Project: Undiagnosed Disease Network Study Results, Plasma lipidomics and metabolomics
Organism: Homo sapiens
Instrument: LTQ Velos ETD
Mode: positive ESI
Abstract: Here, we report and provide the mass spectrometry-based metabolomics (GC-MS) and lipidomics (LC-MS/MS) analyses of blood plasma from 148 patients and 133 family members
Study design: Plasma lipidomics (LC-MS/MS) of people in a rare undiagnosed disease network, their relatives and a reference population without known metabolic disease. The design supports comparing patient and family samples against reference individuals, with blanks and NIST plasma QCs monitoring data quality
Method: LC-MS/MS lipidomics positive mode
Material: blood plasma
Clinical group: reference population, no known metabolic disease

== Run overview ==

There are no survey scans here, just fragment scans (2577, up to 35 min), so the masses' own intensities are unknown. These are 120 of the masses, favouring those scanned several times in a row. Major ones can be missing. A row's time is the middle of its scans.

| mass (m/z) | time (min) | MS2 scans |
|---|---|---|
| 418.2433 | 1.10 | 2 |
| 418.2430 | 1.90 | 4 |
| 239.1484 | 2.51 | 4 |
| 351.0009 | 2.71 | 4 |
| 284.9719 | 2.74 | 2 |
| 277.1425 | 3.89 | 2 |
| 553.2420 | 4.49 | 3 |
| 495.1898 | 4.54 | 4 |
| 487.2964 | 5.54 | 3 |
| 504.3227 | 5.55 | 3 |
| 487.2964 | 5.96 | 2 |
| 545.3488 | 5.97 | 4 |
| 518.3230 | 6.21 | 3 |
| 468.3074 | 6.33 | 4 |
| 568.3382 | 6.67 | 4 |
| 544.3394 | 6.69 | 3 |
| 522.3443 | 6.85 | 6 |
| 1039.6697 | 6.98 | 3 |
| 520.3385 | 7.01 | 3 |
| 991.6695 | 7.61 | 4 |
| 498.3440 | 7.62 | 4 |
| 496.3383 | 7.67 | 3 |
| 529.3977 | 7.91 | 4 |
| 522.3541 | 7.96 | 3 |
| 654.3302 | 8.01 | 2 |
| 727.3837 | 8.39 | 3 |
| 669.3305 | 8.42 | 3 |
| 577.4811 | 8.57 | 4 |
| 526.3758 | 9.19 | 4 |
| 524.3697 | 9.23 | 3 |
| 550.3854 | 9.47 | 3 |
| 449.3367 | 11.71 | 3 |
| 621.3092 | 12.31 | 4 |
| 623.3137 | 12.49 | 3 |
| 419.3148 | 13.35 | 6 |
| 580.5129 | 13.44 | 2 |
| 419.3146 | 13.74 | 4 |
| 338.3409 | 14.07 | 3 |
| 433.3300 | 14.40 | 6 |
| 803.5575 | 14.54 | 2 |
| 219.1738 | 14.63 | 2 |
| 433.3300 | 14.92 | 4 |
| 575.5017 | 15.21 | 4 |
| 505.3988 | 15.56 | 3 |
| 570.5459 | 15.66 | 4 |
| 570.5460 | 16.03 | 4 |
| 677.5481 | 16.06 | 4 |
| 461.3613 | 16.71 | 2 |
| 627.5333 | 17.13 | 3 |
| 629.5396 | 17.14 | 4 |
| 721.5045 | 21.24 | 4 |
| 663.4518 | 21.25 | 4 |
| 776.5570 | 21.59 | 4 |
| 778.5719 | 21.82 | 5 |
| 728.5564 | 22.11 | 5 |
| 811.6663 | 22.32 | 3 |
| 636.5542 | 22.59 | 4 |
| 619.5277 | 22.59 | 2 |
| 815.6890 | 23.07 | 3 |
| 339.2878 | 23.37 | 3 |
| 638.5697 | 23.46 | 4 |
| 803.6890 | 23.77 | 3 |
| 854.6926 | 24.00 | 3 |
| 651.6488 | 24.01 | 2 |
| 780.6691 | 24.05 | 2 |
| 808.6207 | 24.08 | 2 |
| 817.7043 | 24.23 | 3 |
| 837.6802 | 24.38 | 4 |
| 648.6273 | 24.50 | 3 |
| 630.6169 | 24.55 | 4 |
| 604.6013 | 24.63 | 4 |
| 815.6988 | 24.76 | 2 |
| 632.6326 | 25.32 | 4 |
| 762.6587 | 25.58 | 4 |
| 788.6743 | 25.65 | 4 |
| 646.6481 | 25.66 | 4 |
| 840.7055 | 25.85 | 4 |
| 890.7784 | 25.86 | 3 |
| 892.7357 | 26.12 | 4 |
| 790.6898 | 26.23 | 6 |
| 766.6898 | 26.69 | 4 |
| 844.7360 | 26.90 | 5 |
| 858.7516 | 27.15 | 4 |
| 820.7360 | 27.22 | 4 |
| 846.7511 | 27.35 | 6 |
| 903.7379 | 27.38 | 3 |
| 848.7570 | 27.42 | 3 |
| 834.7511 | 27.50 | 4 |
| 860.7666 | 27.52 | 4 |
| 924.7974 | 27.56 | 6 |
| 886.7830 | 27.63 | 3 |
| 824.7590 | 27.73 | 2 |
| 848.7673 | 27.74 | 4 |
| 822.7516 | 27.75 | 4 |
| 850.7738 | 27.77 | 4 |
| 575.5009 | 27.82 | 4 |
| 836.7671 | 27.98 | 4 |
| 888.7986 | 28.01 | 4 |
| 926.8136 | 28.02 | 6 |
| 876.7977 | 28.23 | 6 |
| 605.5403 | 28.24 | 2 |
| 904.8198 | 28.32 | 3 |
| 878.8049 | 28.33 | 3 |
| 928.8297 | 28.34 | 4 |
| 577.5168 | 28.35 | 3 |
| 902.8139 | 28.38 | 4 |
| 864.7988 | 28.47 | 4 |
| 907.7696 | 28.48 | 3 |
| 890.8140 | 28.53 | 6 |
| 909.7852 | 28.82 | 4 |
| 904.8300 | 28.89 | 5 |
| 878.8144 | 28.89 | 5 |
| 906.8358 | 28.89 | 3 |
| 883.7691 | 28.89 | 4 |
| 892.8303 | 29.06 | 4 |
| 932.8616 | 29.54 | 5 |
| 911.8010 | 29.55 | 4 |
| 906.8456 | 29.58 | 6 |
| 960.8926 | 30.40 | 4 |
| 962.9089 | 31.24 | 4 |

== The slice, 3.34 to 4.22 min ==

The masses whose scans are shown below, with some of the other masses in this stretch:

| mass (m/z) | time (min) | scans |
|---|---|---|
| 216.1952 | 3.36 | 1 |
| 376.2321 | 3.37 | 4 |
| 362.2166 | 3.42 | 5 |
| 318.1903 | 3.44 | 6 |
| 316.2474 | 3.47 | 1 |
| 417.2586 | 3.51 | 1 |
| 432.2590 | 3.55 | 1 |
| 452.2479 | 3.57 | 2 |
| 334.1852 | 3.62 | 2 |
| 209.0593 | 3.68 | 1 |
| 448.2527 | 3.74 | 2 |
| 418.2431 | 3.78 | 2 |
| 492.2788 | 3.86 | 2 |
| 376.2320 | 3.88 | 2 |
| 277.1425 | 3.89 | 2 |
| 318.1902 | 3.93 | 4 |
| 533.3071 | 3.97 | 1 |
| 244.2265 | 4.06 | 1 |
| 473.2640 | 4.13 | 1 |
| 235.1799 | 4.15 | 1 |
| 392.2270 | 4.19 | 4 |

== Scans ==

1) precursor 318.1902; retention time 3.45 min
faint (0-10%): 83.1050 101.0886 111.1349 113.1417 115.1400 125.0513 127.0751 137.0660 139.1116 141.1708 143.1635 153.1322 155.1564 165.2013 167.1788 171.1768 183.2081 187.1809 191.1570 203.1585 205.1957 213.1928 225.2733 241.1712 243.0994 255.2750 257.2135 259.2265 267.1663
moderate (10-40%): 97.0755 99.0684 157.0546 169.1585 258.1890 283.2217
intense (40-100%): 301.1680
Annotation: Ion formula C15H28NO6+; adduct and structure open. This scan alone may not settle the call.

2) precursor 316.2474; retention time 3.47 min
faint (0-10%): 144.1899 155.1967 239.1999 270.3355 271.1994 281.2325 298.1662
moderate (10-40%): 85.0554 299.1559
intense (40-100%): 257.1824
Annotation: Best ion formula, uncertain: C17H34NO4+. This scan alone may not settle the call. Some main peaks are unassigned, so the spectrum may be mixed.

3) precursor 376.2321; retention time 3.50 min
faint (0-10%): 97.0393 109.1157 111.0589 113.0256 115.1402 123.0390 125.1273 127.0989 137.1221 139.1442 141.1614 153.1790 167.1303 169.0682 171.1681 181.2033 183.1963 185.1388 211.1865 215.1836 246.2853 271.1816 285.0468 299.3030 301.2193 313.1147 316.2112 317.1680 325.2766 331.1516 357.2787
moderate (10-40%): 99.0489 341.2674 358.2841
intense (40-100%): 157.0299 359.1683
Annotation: Best ion formula, uncertain: C18H34NO7+. This scan alone may not settle the call. Some main peaks are unassigned, so the spectrum may be mixed.

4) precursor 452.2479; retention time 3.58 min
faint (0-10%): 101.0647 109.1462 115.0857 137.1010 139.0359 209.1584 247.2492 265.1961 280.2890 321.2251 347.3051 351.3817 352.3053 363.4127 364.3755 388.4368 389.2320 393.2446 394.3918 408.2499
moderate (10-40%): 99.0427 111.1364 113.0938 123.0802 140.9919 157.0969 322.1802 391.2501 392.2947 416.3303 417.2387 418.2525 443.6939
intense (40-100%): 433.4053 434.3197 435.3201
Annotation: By mass alone: 157.0969 C7H13N2O2+, 123.0802 C8H11O+.

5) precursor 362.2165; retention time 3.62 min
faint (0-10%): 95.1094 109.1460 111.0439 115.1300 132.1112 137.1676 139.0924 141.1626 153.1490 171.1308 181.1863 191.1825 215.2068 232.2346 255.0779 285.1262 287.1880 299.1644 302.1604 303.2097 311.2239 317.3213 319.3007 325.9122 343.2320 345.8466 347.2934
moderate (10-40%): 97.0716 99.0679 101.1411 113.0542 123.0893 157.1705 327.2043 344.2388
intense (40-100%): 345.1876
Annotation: Ion formula C17H32NO7+; adduct and structure open. This scan alone may not settle the call.

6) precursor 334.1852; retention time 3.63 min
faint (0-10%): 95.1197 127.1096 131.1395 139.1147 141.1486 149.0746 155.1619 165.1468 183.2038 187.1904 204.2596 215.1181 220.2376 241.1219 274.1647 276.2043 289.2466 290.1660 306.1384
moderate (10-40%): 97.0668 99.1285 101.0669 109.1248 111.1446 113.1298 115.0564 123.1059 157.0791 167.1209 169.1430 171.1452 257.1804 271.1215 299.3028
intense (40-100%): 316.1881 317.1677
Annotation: Ion formula C15H28NO7+; adduct and structure open. This scan alone may not settle the call. Some main peaks are unassigned, so the spectrum may be mixed.

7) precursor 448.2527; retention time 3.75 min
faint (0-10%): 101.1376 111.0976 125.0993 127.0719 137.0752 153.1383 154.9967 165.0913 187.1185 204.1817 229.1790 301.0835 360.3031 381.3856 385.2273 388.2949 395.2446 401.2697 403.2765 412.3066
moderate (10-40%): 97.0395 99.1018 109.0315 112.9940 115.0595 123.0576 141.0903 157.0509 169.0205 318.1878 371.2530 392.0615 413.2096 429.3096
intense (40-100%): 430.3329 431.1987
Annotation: By mass alone: 165.0913 C10H13O2+, 157.0509 C8H5N4+, 153.1383 C9H17N2+, 141.0903 C8H13O2+, 97.0395 C4H5N2O+.

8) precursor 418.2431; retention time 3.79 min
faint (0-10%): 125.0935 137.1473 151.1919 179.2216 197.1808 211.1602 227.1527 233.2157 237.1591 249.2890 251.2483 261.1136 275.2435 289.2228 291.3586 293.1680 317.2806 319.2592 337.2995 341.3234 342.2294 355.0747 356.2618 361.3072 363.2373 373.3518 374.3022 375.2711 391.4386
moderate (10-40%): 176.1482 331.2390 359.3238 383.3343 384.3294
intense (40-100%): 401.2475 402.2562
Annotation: Best ion formula, uncertain: C20H36NO8+. This scan alone may not settle the call. Some main peaks are unassigned, so the spectrum may be mixed.

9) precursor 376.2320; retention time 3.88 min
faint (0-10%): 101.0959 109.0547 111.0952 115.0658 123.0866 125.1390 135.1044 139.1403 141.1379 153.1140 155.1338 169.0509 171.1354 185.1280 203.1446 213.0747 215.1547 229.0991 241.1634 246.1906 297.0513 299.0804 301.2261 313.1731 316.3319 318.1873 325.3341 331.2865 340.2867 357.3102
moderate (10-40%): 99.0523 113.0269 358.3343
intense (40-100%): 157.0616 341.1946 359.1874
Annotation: Mass differences fit H2O + NH3 to 341.1946. By mass alone: 141.1379 C8H17N2+.

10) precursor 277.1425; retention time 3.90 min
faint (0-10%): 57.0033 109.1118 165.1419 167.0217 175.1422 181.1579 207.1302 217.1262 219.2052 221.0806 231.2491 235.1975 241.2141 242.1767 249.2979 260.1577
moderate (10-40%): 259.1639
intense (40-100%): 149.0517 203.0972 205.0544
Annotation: Best ion formula, uncertain: C16H21O4+. This scan alone may not settle the call. Some main peaks are unassigned, so the spectrum may be mixed.

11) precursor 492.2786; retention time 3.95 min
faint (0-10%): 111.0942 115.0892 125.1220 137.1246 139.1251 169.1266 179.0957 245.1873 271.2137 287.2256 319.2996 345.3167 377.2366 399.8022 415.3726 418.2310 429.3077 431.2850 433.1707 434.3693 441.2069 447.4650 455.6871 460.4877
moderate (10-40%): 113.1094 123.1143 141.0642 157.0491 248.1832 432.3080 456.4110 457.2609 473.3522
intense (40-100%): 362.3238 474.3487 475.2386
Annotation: Ion formula C23H42NO10+; adduct and structure open. This scan alone may not settle the call.

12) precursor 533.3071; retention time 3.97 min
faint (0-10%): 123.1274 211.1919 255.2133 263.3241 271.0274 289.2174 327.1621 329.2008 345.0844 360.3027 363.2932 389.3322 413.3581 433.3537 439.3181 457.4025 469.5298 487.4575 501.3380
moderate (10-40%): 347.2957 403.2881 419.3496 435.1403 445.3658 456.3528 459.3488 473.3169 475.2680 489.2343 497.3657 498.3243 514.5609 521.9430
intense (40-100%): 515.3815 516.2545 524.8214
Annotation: Best ion formula, uncertain: C28H46NaO8+. Some main peaks are unassigned, so the spectrum may be mixed.

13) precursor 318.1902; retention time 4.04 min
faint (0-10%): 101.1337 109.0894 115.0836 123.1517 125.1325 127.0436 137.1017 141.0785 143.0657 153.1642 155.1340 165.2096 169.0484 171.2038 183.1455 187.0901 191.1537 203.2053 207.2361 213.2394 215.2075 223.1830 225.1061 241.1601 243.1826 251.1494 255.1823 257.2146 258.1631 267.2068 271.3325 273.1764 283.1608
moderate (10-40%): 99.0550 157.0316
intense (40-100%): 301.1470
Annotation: Ion formula C15H28NO6+; adduct and structure open. This scan alone may not settle the call. Some main peaks are unassigned, so the spectrum may be mixed.

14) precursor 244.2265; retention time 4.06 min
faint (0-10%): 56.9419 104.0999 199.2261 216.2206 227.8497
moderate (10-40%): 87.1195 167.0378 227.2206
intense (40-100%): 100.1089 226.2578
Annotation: Best ion formula, uncertain: C14H30NO2+. This scan alone may not settle the call.

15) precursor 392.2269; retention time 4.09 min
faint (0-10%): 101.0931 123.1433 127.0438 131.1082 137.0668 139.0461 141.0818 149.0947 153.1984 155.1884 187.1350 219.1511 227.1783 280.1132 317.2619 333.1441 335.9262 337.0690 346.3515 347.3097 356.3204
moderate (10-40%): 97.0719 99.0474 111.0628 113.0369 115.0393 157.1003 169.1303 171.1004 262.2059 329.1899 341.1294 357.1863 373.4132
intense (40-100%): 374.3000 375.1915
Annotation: Best ion formula, uncertain: C18H34NO8+. This scan alone may not settle the call.

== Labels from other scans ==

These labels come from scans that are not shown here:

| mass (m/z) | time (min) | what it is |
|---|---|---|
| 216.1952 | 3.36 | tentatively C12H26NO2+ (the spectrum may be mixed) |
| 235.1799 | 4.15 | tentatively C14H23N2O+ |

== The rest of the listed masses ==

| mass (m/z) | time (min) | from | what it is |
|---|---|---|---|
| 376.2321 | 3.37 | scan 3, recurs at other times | tentatively C18H34NO7+ (the spectrum may be mixed) (perhaps background, or a peak's tail) |
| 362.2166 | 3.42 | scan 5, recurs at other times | probably C17H32NO7+ (perhaps background, or a peak's tail) |
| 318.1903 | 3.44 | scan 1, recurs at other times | probably C15H28NO6+ (perhaps background, or a peak's tail) |
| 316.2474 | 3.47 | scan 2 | tentatively C17H34NO4+ (the spectrum may be mixed) |
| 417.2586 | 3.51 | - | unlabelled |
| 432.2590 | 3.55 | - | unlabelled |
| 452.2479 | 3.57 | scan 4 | unlabelled |
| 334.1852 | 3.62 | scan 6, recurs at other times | probably C15H28NO7+ (the spectrum may be mixed) (perhaps background, or a peak's tail) |
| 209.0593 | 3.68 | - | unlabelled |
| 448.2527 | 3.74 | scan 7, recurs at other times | unlabelled (perhaps background, or a peak's tail) |
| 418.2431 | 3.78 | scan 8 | tentatively C20H36NO8+ (the spectrum may be mixed) |
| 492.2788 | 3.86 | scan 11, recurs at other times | probably C23H42NO10+ (perhaps background, or a peak's tail) |
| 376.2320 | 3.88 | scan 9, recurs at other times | unlabelled (perhaps background, or a peak's tail) |
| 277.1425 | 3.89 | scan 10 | tentatively C16H21O4+ (the spectrum may be mixed) |
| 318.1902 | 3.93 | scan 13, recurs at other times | probably C15H28NO6+ (the spectrum may be mixed) (perhaps background, or a peak's tail) |
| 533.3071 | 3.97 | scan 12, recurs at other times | tentatively C28H46NaO8+ (the spectrum may be mixed) (perhaps background, or a peak's tail) |
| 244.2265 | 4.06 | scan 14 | tentatively C14H30NO2+ |
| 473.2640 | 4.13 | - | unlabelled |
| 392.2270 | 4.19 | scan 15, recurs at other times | tentatively C18H34NO8+ (perhaps background, or a peak's tail) |